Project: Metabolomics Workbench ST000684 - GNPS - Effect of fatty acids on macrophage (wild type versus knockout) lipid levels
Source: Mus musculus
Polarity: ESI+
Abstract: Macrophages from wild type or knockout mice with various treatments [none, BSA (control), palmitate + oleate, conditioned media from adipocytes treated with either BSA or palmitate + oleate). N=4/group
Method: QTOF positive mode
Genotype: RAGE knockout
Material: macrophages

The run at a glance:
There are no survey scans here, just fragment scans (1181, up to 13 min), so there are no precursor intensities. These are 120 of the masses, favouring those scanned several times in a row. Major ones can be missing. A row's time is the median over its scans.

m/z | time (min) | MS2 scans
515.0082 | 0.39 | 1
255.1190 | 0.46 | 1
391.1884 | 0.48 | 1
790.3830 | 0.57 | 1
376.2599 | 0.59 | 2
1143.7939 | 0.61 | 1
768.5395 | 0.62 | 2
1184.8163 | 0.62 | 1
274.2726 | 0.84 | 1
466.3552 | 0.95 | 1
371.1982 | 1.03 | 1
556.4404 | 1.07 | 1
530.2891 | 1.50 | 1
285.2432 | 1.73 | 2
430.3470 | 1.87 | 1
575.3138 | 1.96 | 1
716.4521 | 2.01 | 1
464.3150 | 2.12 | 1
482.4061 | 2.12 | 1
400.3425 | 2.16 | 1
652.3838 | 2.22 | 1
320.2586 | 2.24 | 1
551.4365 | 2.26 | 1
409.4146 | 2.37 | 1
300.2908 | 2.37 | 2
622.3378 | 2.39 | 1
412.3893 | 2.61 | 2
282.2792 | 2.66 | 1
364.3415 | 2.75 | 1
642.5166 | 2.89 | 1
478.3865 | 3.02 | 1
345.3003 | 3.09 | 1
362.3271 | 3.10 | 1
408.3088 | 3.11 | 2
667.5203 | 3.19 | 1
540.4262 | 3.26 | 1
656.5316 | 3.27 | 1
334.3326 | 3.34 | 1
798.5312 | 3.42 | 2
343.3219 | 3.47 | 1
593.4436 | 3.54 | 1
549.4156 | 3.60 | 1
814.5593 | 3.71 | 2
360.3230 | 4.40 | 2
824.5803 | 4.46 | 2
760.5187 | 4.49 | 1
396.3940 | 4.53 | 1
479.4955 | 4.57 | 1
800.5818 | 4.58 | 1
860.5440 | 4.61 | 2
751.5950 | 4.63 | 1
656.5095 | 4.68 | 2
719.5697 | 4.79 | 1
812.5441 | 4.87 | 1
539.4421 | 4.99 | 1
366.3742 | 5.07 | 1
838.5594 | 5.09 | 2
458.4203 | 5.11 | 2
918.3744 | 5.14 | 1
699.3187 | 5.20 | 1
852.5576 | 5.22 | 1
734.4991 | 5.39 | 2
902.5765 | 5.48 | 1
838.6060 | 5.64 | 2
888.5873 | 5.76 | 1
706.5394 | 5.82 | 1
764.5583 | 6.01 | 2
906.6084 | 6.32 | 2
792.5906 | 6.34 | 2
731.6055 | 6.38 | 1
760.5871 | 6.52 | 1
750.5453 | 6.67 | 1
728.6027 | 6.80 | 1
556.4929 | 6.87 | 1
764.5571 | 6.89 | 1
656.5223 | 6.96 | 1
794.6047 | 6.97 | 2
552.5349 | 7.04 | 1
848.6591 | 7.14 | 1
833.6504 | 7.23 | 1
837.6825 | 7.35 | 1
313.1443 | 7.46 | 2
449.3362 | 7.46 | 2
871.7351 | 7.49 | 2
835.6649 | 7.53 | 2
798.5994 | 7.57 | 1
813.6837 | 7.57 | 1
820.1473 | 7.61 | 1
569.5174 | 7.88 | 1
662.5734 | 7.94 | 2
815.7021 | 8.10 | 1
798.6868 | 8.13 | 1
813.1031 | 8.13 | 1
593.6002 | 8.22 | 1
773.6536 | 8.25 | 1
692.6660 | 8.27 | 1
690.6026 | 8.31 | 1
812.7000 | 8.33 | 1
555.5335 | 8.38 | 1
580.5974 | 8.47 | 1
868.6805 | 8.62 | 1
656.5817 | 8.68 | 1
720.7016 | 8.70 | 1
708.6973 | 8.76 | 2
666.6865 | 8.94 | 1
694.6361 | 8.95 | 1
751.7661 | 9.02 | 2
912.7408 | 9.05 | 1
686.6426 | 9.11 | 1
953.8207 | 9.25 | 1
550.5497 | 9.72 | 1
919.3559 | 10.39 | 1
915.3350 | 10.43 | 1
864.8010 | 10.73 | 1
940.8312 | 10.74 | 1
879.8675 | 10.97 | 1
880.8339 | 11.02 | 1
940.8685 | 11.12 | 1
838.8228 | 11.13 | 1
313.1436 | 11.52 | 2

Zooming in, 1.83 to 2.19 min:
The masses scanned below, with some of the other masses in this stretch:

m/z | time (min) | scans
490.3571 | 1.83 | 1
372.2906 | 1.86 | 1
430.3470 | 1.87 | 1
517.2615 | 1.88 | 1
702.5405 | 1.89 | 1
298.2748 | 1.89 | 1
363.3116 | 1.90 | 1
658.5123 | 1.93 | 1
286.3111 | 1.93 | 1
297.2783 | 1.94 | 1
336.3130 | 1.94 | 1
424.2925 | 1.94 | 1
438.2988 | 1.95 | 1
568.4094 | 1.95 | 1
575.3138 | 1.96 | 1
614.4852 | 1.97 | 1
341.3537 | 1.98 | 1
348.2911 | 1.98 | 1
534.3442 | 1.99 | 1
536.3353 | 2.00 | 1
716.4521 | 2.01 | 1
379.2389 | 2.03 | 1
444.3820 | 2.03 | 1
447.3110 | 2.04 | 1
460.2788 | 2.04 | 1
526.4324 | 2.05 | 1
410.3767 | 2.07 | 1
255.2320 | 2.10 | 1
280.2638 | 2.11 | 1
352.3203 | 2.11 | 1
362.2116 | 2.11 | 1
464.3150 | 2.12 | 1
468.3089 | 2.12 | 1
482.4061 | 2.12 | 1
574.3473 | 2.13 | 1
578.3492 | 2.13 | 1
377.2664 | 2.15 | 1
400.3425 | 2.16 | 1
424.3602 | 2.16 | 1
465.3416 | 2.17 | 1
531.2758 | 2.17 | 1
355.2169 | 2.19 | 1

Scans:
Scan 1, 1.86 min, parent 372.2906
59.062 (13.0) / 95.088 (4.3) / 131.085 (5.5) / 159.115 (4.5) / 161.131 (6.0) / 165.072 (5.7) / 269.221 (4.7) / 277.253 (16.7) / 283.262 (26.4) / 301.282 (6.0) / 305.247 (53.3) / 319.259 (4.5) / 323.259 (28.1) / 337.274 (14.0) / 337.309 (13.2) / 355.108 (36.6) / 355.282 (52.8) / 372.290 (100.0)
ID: No confident formula. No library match.

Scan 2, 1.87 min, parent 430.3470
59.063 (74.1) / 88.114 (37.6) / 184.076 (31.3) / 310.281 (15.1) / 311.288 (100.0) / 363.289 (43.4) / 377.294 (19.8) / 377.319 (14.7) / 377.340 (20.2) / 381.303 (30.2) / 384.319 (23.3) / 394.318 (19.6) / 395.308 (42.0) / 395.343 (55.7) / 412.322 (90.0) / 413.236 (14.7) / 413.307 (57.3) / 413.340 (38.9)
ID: Losses from the precursor: H2O + NH3 to 395.308. No confident formula. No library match.

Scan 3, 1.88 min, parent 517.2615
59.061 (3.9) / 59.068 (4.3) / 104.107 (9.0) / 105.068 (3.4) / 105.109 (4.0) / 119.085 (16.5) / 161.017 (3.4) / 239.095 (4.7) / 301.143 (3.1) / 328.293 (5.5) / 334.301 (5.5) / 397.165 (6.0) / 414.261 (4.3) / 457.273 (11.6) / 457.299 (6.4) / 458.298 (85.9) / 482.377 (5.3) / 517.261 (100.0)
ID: Fragments with one fitting formula: 119.085 C9H11+, 104.107 C5H14NO+. No confident formula. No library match.

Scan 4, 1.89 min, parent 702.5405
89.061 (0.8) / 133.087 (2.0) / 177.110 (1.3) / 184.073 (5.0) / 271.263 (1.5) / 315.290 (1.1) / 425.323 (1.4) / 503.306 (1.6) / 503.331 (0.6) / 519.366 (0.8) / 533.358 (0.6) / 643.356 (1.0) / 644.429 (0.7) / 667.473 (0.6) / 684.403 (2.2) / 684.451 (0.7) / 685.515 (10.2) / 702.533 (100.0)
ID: Losses from the precursor: NH3 to 685.515. Fragments with one fitting formula: 133.087 C6H13O3+. Possible markers: 133.087 (polyethylene glycol unit). No confident formula. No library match.

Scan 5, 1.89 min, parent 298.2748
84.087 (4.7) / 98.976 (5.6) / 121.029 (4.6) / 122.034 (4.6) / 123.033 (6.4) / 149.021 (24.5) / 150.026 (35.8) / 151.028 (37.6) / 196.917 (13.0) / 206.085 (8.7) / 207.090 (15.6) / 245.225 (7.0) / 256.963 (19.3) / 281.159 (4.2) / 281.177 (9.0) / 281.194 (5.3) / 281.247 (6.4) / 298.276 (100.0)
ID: Best ion formula, uncertain: C18H36NO2+. A better scan would help confirm this. Some main peaks are unassigned, so the spectrum may be mixed.

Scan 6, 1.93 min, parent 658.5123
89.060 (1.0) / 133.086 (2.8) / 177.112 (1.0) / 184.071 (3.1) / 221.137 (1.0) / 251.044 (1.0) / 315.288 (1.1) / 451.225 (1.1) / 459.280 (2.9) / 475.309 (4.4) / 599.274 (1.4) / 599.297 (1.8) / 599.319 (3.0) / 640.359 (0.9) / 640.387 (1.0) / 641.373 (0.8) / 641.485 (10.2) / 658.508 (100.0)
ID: Losses from the precursor: NH3 to 641.485. Fragments with one fitting formula: 89.060 C4H9O2+. No confident formula. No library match.

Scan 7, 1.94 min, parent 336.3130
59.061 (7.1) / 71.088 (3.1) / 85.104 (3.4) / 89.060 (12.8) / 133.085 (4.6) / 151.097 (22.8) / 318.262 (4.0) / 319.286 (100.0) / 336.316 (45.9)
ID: Tentatively Triethylene Glycol Monododecyl Ether, CCCCCCCCCCCCOCCOCCOCCO or a related isomer (C18H38O4, [M+NH4]+). Class: Organooxygen compounds.
Assigned peaks: 151.097 C6H15O4+ | 319.286 C18H39O4+ (loss of NH3)

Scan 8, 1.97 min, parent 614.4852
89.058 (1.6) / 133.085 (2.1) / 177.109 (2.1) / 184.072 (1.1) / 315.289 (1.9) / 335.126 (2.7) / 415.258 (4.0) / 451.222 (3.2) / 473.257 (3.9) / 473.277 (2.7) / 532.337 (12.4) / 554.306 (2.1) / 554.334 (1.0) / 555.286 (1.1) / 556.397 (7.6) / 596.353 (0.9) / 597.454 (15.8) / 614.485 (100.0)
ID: Ion formula C31H68NO10+; adduct and structure open. A better scan would help confirm this.

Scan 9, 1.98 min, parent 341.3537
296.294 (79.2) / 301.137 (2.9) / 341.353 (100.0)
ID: Likely formula C21H44N2O ([M+H]+, ion C21H45N2O+).
Candidates for C21H44N2O [M+H]+, with the chance of each: 46% N-[3-(dimethylamino)propyl]hexadecanamide, CCCCCCCCCCCCCCCC(=O)NCCCN(C)C | 54% something else
Assigned peaks: 296.294 C19H38NO+ (loss of C2H7N) | 341.353 C21H45N2O+ precursor

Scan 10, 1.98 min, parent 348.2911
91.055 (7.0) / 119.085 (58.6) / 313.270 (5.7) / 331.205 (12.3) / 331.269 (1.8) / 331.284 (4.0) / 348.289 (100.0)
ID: Ion formula C22H38NO2+; adduct and structure open.
Assigned peaks: 119.085 C9H11+ | 348.289 C22H38NO2+ precursor

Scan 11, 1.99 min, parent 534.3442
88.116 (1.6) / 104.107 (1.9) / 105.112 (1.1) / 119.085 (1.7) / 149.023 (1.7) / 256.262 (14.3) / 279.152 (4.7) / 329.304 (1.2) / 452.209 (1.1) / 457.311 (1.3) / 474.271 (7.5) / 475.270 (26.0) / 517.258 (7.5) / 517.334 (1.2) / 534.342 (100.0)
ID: Losses from the precursor: C3H9N to 475.270. Fragments with one fitting formula: 104.107 C5H14NO+. No confident formula. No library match.

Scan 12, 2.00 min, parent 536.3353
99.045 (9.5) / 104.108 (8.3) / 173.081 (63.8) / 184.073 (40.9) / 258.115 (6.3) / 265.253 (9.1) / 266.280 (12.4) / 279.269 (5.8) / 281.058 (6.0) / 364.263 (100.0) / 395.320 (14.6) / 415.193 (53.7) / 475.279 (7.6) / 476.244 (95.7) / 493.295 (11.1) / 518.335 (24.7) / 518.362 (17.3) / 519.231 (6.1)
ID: Fragments with one fitting formula: 104.108 C5H14NO+, 99.045 C5H7O2+. No confident formula. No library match.

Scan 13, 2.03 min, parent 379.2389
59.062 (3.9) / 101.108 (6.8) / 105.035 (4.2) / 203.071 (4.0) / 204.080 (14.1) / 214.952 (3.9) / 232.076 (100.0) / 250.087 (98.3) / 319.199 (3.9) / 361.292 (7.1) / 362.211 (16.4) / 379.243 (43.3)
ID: Octocrylene, CCCCC(CC)COC(=O)C(C#N)=C(c1ccccc1)c1ccccc1; C24H27NO2, [M+NH4]+. No standard was run.
Candidates for C24H27NO2 [M+NH4]+, with the chance of each: 92% Octocrylene, CCCCC(CC)COC(=O)C(C#N)=C(c1ccccc1)c1ccccc1 | 8% something else
Assigned peaks: 101.108 C5H13N2+ | 204.080 C15H10N+ (*C(C#N)=C(c1ccccc1)c1ccccc1) | 250.087 C16H12NO2+ (*OC(=O)C(C#N)=C(c1ccccc1)c1ccccc1) | 362.211 C24H28NO2+ (loss of NH3)

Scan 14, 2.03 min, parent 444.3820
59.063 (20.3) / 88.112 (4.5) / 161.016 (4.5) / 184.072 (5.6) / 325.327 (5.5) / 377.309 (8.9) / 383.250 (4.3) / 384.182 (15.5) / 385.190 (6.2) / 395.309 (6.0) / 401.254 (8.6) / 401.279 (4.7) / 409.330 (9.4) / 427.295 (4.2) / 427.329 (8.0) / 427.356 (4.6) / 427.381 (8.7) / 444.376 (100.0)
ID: Losses from the precursor: NH3 to 427.356. Fragments with one fitting formula: 88.112 C5H14N+. No confident formula. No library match.

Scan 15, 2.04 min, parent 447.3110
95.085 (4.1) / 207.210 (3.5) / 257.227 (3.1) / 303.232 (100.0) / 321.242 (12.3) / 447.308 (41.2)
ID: [M+H]+ of C27H42O5; best candidate, uncertain: CC(C)CCCC(C)C1CCC2C(=CC(=O)OC3(C)CCC(O)CC3=O)C(=O)CCC21C.
Candidates for C27H42O5 [M+H]+, with the chance of each: 69% CC(C)CCCC(C)C1CCC2C(=CC(=O)OC3(C)CCC(O)CC3=O)C(=O)CCC21C | 31% something else
Assigned peaks: 95.085 C7H11+ | 303.232 C20H31O2+ | 321.242 C20H33O3+ | 447.308 C27H43O5+ precursor

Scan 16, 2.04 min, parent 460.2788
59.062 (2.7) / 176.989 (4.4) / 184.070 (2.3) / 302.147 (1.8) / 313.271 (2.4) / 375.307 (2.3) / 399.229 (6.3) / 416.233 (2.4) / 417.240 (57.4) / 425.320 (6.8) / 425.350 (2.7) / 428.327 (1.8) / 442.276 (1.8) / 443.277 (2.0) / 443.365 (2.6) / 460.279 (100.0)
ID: Tentatively the lipid LPE O-16:1 (C21H44NO6P, [M+Na]+). Another ion of the same compound would help confirm this.
Assigned peaks: 399.229 C19H37NaO5P+ (loss of C2H7NO) | 417.240 C19H39NaO6P+ (loss of C2H5N) | 460.279 C21H44NNaO6P+ precursor

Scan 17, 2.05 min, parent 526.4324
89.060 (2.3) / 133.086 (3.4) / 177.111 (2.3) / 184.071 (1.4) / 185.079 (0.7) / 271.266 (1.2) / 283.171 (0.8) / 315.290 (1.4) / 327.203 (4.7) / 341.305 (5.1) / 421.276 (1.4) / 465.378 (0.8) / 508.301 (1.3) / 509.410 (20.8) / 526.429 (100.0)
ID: Ion formula C27H60NO8+; adduct and structure open. A better scan would help confirm this.

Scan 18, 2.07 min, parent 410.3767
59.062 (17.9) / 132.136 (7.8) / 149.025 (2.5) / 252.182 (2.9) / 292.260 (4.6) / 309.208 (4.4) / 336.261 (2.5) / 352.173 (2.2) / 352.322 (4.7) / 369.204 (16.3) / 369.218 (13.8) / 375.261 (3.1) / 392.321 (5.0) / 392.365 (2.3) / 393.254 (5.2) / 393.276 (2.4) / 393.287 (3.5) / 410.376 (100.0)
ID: Losses from the precursor: H2O to 392.365. No confident formula. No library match.

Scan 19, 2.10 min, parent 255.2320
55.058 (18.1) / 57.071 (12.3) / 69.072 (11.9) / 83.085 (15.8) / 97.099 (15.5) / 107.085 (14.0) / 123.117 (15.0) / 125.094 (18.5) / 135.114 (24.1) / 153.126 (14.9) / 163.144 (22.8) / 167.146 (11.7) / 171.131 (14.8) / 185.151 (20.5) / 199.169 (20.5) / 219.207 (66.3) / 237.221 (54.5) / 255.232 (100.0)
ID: Best ion formula, uncertain: C16H31O2+. This spectrum alone may not be enough to confirm it.

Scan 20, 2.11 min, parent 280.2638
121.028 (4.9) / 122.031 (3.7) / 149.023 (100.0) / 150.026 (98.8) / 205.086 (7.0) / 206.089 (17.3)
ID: Best ion formula, uncertain: C18H34NO+. Another ion of the same compound would help confirm this. Some main peaks are unassigned, so the spectrum may be mixed.

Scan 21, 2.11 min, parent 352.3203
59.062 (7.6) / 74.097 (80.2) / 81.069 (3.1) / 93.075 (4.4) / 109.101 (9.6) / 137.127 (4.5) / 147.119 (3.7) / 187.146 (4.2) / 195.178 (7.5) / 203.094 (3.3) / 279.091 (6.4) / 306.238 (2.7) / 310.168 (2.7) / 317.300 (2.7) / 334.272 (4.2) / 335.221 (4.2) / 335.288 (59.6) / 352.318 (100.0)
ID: Fragments with one fitting formula: 109.101 C8H13+, 74.097 C4H12N+. No confident formula. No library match.

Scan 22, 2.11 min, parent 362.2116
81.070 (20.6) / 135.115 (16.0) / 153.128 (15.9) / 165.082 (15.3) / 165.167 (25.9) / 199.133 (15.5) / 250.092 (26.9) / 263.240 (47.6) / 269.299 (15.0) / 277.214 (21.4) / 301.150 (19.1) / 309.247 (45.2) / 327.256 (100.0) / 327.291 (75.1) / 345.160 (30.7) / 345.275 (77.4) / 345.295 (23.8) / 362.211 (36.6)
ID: Fragments with one fitting formula: 153.128 C10H17O+, 81.070 C6H9+. No confident formula. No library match.

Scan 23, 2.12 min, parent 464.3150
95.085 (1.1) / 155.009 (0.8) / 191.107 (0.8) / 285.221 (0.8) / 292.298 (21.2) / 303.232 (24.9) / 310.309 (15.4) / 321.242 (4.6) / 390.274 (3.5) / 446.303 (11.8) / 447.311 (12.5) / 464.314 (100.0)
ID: Tentatively the lipid LPE O-18:2 (C23H46NO6P, [M+H]+).
Assigned peaks: 95.085 C7H11+ | 292.298 C20H38N+ | 303.232 C20H31O2+ | 310.309 C20H40NO+ | 321.242 C20H33O3+ | 446.303 C23H45NO5P+ (loss of H2O) | 464.314 C23H47NO6P+ precursor

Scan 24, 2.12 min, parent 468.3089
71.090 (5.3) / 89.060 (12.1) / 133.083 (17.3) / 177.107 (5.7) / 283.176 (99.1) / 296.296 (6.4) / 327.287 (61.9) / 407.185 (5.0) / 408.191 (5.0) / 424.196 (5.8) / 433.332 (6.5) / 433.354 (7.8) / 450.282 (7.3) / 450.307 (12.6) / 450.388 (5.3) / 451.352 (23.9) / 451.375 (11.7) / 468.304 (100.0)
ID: Level 3: LPE 17:0 | C22H46NO7P | [M+H]+. Branching and the place of the chain on the backbone are not determined.
Assigned peaks: 89.060 C4H9O2+ | 296.296 C19H38NO+ | 468.304 C22H47NO7P+ precursor

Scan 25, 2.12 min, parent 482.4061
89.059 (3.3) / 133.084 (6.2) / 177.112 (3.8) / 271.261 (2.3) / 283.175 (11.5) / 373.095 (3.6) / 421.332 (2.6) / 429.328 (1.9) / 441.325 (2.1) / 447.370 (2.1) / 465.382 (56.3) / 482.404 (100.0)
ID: Best ion formula, uncertain: C25H56NO7+. A better scan would help confirm this.

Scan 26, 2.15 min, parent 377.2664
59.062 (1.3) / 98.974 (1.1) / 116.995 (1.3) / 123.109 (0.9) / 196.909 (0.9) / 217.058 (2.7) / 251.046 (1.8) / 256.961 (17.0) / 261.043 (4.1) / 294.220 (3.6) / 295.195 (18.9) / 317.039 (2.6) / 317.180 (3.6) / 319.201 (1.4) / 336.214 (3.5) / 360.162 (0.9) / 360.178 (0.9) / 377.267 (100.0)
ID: Ion formula C21H38NaO4+; adduct and structure open. Another ion of the same compound would help confirm this.

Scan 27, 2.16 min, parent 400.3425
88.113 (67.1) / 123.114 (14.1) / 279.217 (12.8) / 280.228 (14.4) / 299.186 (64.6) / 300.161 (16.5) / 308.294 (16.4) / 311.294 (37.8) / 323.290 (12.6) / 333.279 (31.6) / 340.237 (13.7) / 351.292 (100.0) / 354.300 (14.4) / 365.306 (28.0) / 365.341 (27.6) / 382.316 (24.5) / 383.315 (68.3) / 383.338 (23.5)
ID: Ion formula C23H46NO4+; adduct and structure open.

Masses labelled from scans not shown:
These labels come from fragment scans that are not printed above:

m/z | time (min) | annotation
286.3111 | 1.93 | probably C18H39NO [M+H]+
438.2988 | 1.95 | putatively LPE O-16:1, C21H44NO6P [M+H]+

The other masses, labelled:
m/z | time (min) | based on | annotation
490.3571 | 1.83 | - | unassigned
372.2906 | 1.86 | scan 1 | unassigned
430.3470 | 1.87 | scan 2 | unassigned
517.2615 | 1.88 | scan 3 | unassigned
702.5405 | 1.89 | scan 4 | unassigned
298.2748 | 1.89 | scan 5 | tentatively C18H36NO2+ (the spectrum may be mixed)
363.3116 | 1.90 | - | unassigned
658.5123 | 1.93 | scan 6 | unassigned
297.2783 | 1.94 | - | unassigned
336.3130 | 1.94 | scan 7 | tentatively Triethylene Glycol Monododecyl Ether or an isomer, C18H38O4 [M+NH4]+, usually a lab contaminant
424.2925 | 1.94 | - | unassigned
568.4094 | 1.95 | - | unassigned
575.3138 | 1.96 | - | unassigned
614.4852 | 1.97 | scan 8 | probably C31H68NO10+
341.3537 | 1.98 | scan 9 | probably C21H44N2O [M+H]+
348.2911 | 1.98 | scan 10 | C22H38NO2+
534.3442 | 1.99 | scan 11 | unassigned
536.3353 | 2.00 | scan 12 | unassigned
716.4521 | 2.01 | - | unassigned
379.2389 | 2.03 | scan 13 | Octocrylene, C24H27NO2 [M+NH4]+, usually a lab contaminant
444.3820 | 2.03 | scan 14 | unassigned
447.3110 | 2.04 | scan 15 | tentatively CC(C)CCCC(C)C1CCC2C(=CC(=O)OC3(C)CCC(O)CC3=O)C(=O)CCC21C, C27H42O5 [M+H]+
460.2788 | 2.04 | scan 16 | tentatively LPE O-16:1, C21H44NO6P [M+Na]+
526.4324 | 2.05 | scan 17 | probably C27H60NO8+
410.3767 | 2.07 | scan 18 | unassigned
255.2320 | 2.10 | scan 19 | tentatively C16H31O2+
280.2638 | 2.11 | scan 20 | tentatively C18H34NO+ (the spectrum may be mixed)
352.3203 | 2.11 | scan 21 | unassigned
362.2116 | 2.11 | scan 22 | unassigned
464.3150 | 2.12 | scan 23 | tentatively LPE O-18:2, C23H46NO6P [M+H]+
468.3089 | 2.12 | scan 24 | LPE 17:0, C22H46NO7P [M+H]+
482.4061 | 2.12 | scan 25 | tentatively C25H56NO7+
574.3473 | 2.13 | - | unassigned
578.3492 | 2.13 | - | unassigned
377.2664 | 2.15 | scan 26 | probably C21H38NaO4+
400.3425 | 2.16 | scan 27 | probably C23H46NO4+
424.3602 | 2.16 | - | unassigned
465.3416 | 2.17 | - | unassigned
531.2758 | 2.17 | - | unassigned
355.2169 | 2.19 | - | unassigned